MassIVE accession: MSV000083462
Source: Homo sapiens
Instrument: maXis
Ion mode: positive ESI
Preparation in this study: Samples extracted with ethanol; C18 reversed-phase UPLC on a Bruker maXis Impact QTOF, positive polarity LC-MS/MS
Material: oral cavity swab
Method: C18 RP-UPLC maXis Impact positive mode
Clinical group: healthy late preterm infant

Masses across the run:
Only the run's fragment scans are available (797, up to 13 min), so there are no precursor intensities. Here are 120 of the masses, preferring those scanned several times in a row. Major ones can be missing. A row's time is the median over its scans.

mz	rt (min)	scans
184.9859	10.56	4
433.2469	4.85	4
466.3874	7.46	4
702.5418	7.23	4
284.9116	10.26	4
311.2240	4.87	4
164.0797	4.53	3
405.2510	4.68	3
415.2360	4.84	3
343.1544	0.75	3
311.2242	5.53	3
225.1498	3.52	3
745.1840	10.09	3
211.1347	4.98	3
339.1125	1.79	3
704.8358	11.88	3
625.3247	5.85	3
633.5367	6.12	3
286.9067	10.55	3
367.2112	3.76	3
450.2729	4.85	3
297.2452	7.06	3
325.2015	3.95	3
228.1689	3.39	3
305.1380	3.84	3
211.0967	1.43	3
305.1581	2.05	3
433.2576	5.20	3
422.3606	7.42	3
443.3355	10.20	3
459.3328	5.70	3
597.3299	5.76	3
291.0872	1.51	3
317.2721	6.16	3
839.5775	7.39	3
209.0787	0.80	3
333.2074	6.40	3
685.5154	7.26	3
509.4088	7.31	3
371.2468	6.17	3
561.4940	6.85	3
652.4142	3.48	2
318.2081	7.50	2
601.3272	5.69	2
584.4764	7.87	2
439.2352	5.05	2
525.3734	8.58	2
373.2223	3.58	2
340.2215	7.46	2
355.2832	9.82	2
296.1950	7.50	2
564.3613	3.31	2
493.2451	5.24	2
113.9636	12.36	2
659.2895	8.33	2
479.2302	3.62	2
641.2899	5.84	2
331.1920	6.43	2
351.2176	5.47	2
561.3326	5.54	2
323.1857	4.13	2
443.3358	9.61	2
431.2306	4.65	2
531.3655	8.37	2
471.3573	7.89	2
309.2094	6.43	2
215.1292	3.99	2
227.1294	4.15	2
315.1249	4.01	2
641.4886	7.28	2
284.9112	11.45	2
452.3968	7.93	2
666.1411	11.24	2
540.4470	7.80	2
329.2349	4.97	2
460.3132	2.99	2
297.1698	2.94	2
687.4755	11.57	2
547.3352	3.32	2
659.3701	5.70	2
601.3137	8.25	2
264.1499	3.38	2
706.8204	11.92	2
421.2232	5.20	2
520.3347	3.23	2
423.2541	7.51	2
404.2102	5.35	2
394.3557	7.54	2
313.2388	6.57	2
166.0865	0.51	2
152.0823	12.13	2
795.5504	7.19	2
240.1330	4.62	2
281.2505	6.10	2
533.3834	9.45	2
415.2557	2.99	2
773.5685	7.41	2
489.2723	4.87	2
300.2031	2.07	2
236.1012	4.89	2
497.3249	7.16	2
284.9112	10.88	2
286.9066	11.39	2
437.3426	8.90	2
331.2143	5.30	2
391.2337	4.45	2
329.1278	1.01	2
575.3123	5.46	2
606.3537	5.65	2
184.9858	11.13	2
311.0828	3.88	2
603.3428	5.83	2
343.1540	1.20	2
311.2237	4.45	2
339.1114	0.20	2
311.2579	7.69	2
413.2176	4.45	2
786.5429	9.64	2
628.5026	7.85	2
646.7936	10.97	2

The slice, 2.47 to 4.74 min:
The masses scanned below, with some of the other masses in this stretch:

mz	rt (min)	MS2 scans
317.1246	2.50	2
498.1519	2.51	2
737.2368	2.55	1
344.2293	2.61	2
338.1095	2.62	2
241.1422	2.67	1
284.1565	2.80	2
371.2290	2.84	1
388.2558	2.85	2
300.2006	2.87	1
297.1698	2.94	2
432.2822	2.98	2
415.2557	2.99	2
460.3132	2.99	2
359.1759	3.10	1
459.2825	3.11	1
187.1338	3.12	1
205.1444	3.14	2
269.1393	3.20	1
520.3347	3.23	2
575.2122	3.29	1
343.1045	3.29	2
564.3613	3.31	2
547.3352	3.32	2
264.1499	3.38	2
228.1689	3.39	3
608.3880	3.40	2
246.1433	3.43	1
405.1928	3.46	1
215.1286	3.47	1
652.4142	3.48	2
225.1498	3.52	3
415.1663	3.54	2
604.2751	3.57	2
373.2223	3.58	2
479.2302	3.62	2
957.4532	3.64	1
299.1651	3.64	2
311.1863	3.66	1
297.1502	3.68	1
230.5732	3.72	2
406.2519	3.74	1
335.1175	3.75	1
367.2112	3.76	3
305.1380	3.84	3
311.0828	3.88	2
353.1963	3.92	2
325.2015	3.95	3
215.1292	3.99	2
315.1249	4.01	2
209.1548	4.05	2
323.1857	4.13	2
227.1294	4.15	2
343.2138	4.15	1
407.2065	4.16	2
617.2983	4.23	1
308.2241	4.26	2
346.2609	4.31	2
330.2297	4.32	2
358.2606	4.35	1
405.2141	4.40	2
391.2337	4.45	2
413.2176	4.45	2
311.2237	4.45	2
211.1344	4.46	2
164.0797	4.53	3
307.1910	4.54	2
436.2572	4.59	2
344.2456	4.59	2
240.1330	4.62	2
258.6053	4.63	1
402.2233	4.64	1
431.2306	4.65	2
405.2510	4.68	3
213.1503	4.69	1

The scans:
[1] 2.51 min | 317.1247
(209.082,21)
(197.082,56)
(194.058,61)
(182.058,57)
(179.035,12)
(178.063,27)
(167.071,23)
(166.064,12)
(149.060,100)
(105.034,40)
Ion C14H21O8+, likely [M+H]+ of C14H20O8; structure open. A better scan would help confirm this. Confidence 0.77.
Fragment ions:
  105.034: C7H5O+
  149.060: C9H9O2+
  167.071: C9H11O3+
  197.082: C10H13O4+
  209.082: C11H13O4+

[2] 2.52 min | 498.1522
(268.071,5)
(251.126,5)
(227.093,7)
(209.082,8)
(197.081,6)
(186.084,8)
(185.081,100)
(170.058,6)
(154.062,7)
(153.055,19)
Ion formula probably C19H29N3NaO9S+. Another ion of the same compound would help confirm this. Confidence 0.81.
Fragment ions:
  153.055: C8H9O3+
  185.081: C9H13O4+
  197.081: C10H13O4+
  209.082: C11H13O4+

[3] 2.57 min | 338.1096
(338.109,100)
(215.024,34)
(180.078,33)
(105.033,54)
[M+Na]+ of C18H18O5; best candidate, uncertain: Diethylene glycol dibenzoate, O=C(OCCOCCOC(=O)c1ccccc1)c1ccccc1. The selected precursor is its M+1 isotope peak. Confidence 0.56.

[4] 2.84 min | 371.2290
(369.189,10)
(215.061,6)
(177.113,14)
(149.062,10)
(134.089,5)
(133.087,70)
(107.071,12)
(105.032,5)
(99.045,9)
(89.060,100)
[M+H]+ of C16H34O9, probably Octaethylene glycol, OCCOCCOCCOCCOCCOCCOCCOCCO. Confidence 0.89.
Candidates for C16H34O9 [M+H]+, with the chance of each:
  Octaethylene glycol, OCCOCCOCCOCCOCCOCCOCCOCCO 89%
  none of these 11%
Fragment ions:
  89.060: C4H9O2+ (piece *CCOCCO)
  99.045: C5H7O2+
  105.032: C7H5O+
  107.071: C4H11O3+ (piece *OCCOCCO)
  133.087: C6H13O3+ (piece *CCOCCOCCO)
  177.113: C8H17O4+ (piece *CCOCCOCCOCCO)

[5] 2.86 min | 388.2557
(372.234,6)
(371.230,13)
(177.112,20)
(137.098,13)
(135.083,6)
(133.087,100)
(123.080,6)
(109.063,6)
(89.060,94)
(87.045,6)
Appears at about the same time as scan 4, and together they fit one molecule, C16H34O9, as [M+H]+ there and [M+NH4]+ here. [M+NH4]+ of C16H34O9, probably Octaethylene glycol, OCCOCCOCCOCCOCCOCCOCCOCCO. Confidence 0.85. Class: Organooxygen compounds.
Candidates for C16H34O9 [M+NH4]+, with the chance of each:
  Octaethylene glycol, OCCOCCOCCOCCOCCOCCOCCOCCO 85%
  none of these 15%
Fragment ions:
  87.045: C4H7O2+
  89.060: C4H9O2+ (piece *CCOCCO)
  123.080: C8H11O+
  133.087: C6H13O3+ (piece *CCOCCOCCO)
  137.098: C9H13O+
  177.112: C8H17O4+ (piece *CCOCCOCCOCCO)
  371.230: C16H35O9+ loss of NH3

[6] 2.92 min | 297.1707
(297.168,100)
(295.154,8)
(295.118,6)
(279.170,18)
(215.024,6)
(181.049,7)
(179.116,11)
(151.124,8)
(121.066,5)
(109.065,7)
By mass alone: 151.124 C9H15N2+.

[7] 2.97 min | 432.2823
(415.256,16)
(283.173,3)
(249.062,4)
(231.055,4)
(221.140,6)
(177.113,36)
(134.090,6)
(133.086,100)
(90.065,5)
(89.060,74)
[M+NH4]+ of C18H38O10, probably Nonaethylene glycol, OCCOCCOCCOCCOCCOCCOCCOCCOCCO. Confidence 0.86.
Candidates for C18H38O10 [M+NH4]+, with the chance of each:
  Nonaethylene glycol, OCCOCCOCCOCCOCCOCCOCCOCCOCCO 86%
  none of these 14%
Fragment ions:
  89.060: C4H9O2+ (piece *CCOCCO)
  133.086: C6H13O3+ (piece *CCOCCOCCO)
  177.113: C8H17O4+ (piece *CCOCCOCCOCCO)
  221.140: C10H21O5+ (piece *CCOCCOCCOCCOCCO)
  415.256: C18H39O10+ loss of NH3

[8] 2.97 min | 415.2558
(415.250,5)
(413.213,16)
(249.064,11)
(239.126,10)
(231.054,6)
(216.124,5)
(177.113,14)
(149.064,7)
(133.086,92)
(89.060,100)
Elutes with scan 7, and together they fit one molecule, C18H38O10, as [M+NH4]+ there and [M+H]+ here. [M+H]+ of C18H38O10, probably Nonaethylene glycol, OCCOCCOCCOCCOCCOCCOCCOCCOCCO. Confidence 0.80.
Candidates for C18H38O10 [M+H]+, with the chance of each:
  Nonaethylene glycol, OCCOCCOCCOCCOCCOCCOCCOCCOCCO 80%
  none of these 20%
Fragment ions:
  89.060: C4H9O2+ (piece *CCOCCO)
  133.086: C6H13O3+ (piece *CCOCCOCCO)
  177.113: C8H17O4+ (piece *CCOCCOCCOCCO)
  415.250: precursor

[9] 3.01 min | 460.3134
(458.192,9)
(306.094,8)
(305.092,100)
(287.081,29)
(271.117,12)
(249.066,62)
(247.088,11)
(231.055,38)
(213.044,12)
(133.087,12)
Ion formula probably C20H46NO10+. A better scan would help confirm this. Much of the strong signal is not assigned to this ion.

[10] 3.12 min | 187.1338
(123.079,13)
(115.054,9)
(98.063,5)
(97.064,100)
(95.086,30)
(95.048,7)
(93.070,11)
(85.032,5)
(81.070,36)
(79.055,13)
Ion formula C10H19O3+; adduct and structure open. Another ion of the same compound would help confirm this. Confidence 0.91.
Fragment ions:
  79.055: C6H7+
  81.070: C6H9+
  93.070: C7H9+
  95.048: C6H7O+
  95.086: C7H11+ loss of C3H8O3
  97.064: C6H9O+ loss of C4H10O2

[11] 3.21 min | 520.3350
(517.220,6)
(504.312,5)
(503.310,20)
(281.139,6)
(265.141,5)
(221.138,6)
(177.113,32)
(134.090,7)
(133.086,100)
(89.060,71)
[M+NH4]+ of C22H46O12, probably undecaethylene glycol, OCCOCCOCCOCCOCCOCCOCCOCCOCCOCCOCCO. Confidence 0.83. Class: Organooxygen compounds.
Candidates for C22H46O12 [M+NH4]+, with the chance of each:
  undecaethylene glycol, OCCOCCOCCOCCOCCOCCOCCOCCOCCOCCOCCO 83%
  none of these 17%
Fragment ions:
  89.060: C4H9O2+ (piece *CCOCCO)
  133.086: C6H13O3+ (piece *CCOCCOCCO)
  177.113: C8H17O4+ (piece *CCOCCOCCOCCO)
  221.138: C10H21O5+ (piece *CCOCCOCCOCCOCCO)
  265.141: C15H21O4+
  281.139: C15H21O5+
  503.310: C22H47O12+ loss of NH3

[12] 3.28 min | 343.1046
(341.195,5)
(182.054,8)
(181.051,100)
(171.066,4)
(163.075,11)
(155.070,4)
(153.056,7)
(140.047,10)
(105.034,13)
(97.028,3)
Tentatively COc1cc(C(=O)OCC2OC(O)C(O)C(O)C2O)cc(OC)c1O or a related isomer (C15H20O10, [M+H-H2O]+). Confidence 0.54.
Fragment ions:
  105.034: C7H5O+
  153.056: C8H9O3+
  163.075: C10H11O2+
  171.066: C8H11O4+
  181.051: C9H9O4+

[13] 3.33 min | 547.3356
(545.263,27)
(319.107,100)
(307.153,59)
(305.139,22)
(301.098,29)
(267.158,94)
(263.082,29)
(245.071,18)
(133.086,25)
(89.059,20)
Ion formula probably C24H51O13+. A better scan would help confirm this. Much of the strong signal is not assigned to this ion.

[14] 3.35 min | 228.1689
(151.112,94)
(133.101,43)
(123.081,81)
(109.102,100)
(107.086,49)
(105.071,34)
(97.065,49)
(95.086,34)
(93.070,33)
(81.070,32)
Ion C13H23O3+, likely [M+H]+ of C13H22O3; structure open. The selected precursor is its M+1 isotope peak. Confidence 0.74.

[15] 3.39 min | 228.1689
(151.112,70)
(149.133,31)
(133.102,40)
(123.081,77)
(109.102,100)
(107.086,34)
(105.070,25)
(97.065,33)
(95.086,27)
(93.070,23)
Ion C13H23O3+, likely [M+H]+ of C13H22O3; structure open. The selected precursor is its M+1 isotope peak. Confidence 0.74.

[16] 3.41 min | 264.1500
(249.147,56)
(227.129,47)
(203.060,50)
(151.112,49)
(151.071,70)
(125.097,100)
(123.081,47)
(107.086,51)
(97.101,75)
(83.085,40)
Ion formula probably C12H23O6+. The selected precursor is its M+1 isotope peak. Confidence 0.54.

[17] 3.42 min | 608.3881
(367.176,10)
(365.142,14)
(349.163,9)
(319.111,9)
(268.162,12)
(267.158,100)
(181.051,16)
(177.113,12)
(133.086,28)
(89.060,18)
[M+NH4]+ of C26H54O14; best candidate, uncertain: HO-PEG13-OH, OCCOCCOCCOCCOCCOCCOCCOCCOCCOCCOCCOCCOCCO. Confidence 0.66.
Candidates for C26H54O14 [M+NH4]+, with the chance of each:
  HO-PEG13-OH, OCCOCCOCCOCCOCCOCCOCCOCCOCCOCCOCCOCCOCCO 66%
  none of these 34%
Fragment ions:
  89.060: C4H9O2+
  133.086: C6H13O3+
  177.113: C8H17O4+
  181.051: C9H9O4+
  267.158: C15H23O4+

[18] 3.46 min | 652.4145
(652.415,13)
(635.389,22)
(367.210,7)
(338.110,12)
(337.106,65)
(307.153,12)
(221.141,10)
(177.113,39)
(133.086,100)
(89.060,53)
[M+NH4]+ of C28H58O15; best candidate, uncertain: HO-PEG14-OH, OCCOCCOCCOCCOCCOCCOCCOCCOCCOCCOCCOCCOCCOCCO. A better scan would help confirm this. Confidence 0.65.
Candidates for C28H58O15 [M+NH4]+, with the chance of each:
  HO-PEG14-OH, OCCOCCOCCOCCOCCOCCOCCOCCOCCOCCOCCOCCOCCOCCO 65%
  none of these 35%
Fragment ions:
  89.060: C4H9O2+
  133.086: C6H13O3+
  177.113: C8H17O4+
  307.153: C17H23O5+
  635.389: C28H59O15+ loss of NH3
  652.415: precursor

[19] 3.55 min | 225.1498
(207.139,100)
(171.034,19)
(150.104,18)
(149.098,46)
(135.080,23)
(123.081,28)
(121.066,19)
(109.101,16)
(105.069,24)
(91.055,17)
Ion C13H21O3+, likely [M+H]+ of C13H20O3; structure open. A better scan would help confirm this. Confidence 0.91.
Fragment ions:
  91.055: C7H7+
  105.069: C8H9+
  109.101: C8H13+
  121.066: C8H9O+
  123.081: C8H11O+
  135.080: C9H11O+ loss of C4H10O2
  149.098: C10H13O+ loss of C3H8O2
  207.139: C13H19O2+ loss of H2O

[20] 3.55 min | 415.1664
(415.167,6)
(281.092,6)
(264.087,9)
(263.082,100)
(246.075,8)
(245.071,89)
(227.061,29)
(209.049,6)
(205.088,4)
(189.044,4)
Ion formula probably C30H23O2+. May be an in-source fragment. Much of the strong signal is not assigned to this ion.

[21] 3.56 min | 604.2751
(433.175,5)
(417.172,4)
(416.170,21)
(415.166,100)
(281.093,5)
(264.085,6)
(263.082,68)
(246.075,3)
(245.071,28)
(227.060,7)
Ion C30H39N5NaO7+, likely [M+Na]+ of C30H39N5O7; structure open. Another ion of the same compound would help confirm this. Confidence 0.78.

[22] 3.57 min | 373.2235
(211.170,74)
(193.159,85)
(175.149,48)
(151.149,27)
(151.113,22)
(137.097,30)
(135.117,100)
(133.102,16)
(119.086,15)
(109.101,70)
Ion C19H33O7+, likely [M+H]+ of C19H32O7; structure open. Confidence 0.97.
Candidates for C19H32O7 [M+H]+, with the chance of each:
  CC1=CC(=O)CC(C)(C)C1CCC(C)OC1OC(CO)C(O)C(O)C1O 12%
  none of these 88%
Fragment ions:
  109.101: C8H13+
  119.086: C9H11+
  133.102: C10H13+
  135.117: C10H15+
  137.097: C9H13O+
  151.113: C10H15O+
  151.149: C11H19+
  175.149: C13H19+
  193.159: C13H21O+
  211.170: C13H23O2+

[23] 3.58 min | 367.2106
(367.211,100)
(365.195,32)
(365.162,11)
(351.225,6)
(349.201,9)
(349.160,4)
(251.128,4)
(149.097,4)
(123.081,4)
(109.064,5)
Mass differences fit H2O to 349.201.

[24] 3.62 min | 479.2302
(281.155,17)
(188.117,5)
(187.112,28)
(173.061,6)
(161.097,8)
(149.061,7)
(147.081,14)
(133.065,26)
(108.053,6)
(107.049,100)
Tentatively OCC1OC(OC(CCc2ccc(O)cc2)CC(O)CCc2ccc(O)cc2)C(O)C(O)C1O or a related isomer (C25H34O9, [M+H]+). Confidence 0.51.
Candidates for C25H34O9 [M+H]+, with the chance of each:
  OCC1OC(OC(CCc2ccc(O)cc2)CC(O)CCc2ccc(O)cc2)C(O)C(O)C1O 32%
  OCC1OC(OC(CCc2ccc(O)cc2)C(O)CCCc2ccc(O)cc2)C(O)C(O)C1O 4%
  none of these 64%
Fragment ions:
  107.049: C7H7O+
  133.065: C9H9O+
  147.081: C10H11O+
  149.061: C9H9O2+
  161.097: C11H13O+
  173.061: C11H9O2+
  187.112: C13H15O+
  281.155: C19H21O2+

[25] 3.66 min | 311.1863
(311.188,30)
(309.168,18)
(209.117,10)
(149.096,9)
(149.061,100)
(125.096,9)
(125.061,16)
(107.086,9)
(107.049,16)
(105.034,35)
Formula candidates: C17H27O5+ 0.72. Under C17H27O5+: fragment formulas: 209.117 C12H17O3+, 149.096 C10H13O+, 149.061 C9H9O2+, 125.096 C8H13O+, 125.061 C7H9O2+, 107.086 C8H11+, 107.049 C7H7O+, 105.034 C7H5O+. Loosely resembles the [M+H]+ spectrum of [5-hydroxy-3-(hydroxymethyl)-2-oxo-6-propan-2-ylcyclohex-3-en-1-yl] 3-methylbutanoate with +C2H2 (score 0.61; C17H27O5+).

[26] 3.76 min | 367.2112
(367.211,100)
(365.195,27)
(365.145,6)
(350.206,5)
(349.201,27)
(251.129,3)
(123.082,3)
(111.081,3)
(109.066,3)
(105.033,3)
Ion formula probably C18H32NaO6+.

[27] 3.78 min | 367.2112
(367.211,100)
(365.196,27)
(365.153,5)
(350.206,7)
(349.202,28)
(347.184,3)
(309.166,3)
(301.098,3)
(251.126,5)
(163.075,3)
Ion formula probably C18H32NaO6+.

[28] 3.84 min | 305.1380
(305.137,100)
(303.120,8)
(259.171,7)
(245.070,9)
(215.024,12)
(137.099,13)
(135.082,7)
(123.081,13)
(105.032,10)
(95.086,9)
Ion formula probably C15H22NaO5+. A better scan would help confirm this.

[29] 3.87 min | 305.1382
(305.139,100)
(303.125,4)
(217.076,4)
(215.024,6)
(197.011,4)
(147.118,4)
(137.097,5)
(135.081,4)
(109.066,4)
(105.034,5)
Ion formula probably C15H22NaO5+. A better scan would help confirm this. Confidence 0.61.
Fragment ions:
  105.034: C7H5O+
  109.066: C7H9O+
  135.081: C9H11O+
  137.097: C9H13O+
  147.118: C11H15+
  305.139: precursor

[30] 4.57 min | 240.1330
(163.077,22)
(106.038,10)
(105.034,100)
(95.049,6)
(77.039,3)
Formula candidates: C11H18N3O3+ 0.26.

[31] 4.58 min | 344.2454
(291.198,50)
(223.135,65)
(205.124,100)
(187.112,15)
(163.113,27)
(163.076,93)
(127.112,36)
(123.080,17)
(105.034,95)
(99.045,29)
Unknown.

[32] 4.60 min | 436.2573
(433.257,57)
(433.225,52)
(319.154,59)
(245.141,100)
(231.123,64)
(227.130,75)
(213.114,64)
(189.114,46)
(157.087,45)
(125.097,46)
Ion formula C20H38NO9+; adduct and structure open. A better scan would help confirm this. Confidence 0.95.
Fragment ions:
  125.097: C8H13O+
  157.087: C8H13O3+
  189.114: C9H17O4+
  213.114: C11H17O4+
  227.130: C12H19O4+
  231.123: C11H19O5+
  245.141: C12H21O5+
  319.154: C18H23O5+

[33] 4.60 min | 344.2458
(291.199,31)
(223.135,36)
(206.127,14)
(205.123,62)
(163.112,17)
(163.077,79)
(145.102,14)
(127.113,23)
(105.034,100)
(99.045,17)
Ion formula probably C18H34NO5+. This spectrum alone may not be enough to confirm it. Confidence 0.60.
Fragment ions:
  99.045: C5H7O2+
  105.034: C7H5O+
  127.113: C8H15O+
  145.102: C11H13+
  163.077: C10H11O2+
  163.112: C11H15O+
  291.199: C18H27O3+ loss of 2 H2O + NH3

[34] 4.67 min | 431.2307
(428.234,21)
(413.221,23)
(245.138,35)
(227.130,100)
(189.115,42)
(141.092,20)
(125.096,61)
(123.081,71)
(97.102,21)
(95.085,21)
Ion formula probably C21H35O9+.
Fragment ions:
  95.085: C7H11+
  97.102: C7H13+
  123.081: C8H11O+
  125.096: C8H13O+
  141.092: C8H13O2+
  227.130: C12H19O4+
  245.138: C12H21O5+
  413.221: C21H33O8+ loss of H2O

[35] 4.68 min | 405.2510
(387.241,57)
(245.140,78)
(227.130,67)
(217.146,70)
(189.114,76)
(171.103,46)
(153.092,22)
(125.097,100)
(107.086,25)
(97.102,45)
Ion formula probably C20H37O8+.
Fragment ions:
  97.102: C7H13+
  107.086: C8H11+
  125.097: C8H13O+
  153.092: C9H13O2+
  171.103: C9H15O3+
  189.114: C9H17O4+
  217.146: C11H21O4+
  227.130: C12H19O4+
  245.140: C12H21O5+
  387.241: C20H35O7+ loss of H2O

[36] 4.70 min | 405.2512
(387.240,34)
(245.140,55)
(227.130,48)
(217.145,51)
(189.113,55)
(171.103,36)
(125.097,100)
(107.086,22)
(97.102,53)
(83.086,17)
Ion formula probably C20H37O8+.
Fragment ions:
  83.086: C6H11+
  97.102: C7H13+
  107.086: C8H11+
  125.097: C8H13O+
  171.103: C9H15O3+
  189.113: C9H17O4+
  217.145: C11H21O4+
  227.130: C12H19O4+
  245.140: C12H21O5+
  387.240: C20H35O7+ loss of H2O

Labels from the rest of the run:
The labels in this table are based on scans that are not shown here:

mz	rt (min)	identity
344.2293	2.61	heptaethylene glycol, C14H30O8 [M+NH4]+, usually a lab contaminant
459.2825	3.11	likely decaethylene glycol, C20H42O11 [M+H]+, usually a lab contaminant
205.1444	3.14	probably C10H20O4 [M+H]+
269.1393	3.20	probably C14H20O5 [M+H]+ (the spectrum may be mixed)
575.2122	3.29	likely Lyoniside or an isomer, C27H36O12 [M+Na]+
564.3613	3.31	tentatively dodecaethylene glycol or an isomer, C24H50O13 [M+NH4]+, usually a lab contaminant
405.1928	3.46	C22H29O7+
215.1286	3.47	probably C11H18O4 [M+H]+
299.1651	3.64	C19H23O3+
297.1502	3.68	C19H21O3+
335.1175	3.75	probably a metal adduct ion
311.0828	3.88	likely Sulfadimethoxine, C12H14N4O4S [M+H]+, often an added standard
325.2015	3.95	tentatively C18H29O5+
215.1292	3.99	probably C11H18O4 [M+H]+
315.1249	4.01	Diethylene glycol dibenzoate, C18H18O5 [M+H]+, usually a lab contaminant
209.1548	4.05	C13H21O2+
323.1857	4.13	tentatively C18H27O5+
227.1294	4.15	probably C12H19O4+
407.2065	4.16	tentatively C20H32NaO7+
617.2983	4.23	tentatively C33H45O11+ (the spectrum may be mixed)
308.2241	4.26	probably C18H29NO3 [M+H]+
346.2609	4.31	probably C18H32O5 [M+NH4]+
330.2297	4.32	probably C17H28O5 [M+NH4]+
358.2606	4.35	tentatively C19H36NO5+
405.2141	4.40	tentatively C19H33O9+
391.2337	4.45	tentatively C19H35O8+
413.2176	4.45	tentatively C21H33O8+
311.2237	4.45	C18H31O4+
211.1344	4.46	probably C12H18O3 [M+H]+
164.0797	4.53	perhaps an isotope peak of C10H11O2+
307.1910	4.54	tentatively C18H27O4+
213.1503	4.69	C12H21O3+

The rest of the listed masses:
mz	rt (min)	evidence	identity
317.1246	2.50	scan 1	probably C14H20O8 [M+H]+
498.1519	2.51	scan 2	tentatively C19H29N3NaO9S+
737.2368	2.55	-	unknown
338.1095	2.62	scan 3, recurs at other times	perhaps an isotope peak of C18H18NaO5+ (perhaps background, or a peak's tail)
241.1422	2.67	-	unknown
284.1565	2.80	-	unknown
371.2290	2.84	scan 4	likely Octaethylene glycol, C16H34O9 [M+H]+, usually a lab contaminant
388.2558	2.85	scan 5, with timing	probably [M+NH4]+ of the molecule that gives 371.2290 (likely Octaethylene glycol), usually a lab contaminant
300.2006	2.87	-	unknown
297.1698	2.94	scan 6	unknown
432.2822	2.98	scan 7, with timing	probably [M+NH4]+ of the molecule that gives 415.2557 (likely Nonaethylene glycol), usually a lab contaminant
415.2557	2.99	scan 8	likely Nonaethylene glycol, C18H38O10 [M+H]+, usually a lab contaminant
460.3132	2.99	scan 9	tentatively C20H46NO10+ (the spectrum may be mixed)
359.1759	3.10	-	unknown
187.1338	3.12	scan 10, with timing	probably [M+H-H2O]+ of the molecule that gives 205.1444 (C10H20O4)
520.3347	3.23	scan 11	likely undecaethylene glycol, C22H46O12 [M+NH4]+, usually a lab contaminant
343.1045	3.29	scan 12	tentatively COc1cc(C(=O)OCC2OC(O)C(O)C(O)C2O)cc(OC)c1O or an isomer, C15H20O10 [M+H-H2O]+
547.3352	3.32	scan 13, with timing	probably [M+H]+ of the molecule that gives 564.3613 (tentatively dodecaethylene glycol or an isomer), usually a lab contaminant
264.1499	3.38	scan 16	perhaps an isotope peak of C12H23O6+
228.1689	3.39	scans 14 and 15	perhaps an isotope peak of C13H23O3+
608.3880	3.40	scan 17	tentatively HO-PEG13-OH, C26H54O14 [M+NH4]+, usually a lab contaminant
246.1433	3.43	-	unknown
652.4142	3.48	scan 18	tentatively HO-PEG14-OH, C28H58O15 [M+NH4]+, usually a lab contaminant
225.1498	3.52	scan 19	probably C13H20O3 [M+H]+
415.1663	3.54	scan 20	tentatively C30H23O2+ (the spectrum may be mixed)
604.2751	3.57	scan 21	probably C30H39N5O7 [M+Na]+
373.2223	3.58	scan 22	probably C19H32O7 [M+H]+
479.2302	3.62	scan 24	tentatively OCC1OC(OC(CCc2ccc(O)cc2)CC(O)CCc2ccc(O)cc2)C(O)C(O)C1O or an isomer, C25H34O9 [M+H]+
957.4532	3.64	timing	probably [2M+H]+ of the molecule that gives 479.2302 (C25H34O9)
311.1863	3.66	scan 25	unknown
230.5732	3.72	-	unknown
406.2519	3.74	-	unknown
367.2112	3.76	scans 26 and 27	tentatively C18H32NaO6+
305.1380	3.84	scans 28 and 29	tentatively C15H22NaO5+
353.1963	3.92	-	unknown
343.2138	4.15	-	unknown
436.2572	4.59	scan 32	probably C20H38NO9+
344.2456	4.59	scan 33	tentatively C18H34NO5+
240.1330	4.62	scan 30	unknown
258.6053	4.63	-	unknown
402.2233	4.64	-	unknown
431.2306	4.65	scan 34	tentatively C21H35O9+
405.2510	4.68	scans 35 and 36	tentatively C20H37O8+

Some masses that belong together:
- At 2.84 min, 2 masses probably come from one molecule, likely Octaethylene glycol (C16H34O9), usually a lab contaminant: 371.2290 [M+H]+ and 388.2558 [M+NH4]+.
- At 2.99 min, 2 masses probably come from one molecule, likely Nonaethylene glycol (C18H38O10), usually a lab contaminant: 415.2557 [M+H]+ and 432.2822 [M+NH4]+.
- At 3.14 min, 2 masses probably come from one molecule, C10H20O4: 205.1444 [M+H]+ and 187.1338 [M+H-H2O]+.
- At 3.31 min, 2 masses probably come from one molecule, tentatively dodecaethylene glycol or an isomer (C24H50O13), usually a lab contaminant: 564.3613 [M+NH4]+ and 547.3352 [M+H]+.
- At 3.62 min, 2 masses probably come from one molecule, tentatively OCC1OC(OC(CCc2ccc(O)cc2)CC(O)CCc2ccc(O)cc2)C(O)C(O)C1O or an isomer (C25H34O9): 479.2302 [M+H]+ and 957.4532 [2M+H]+.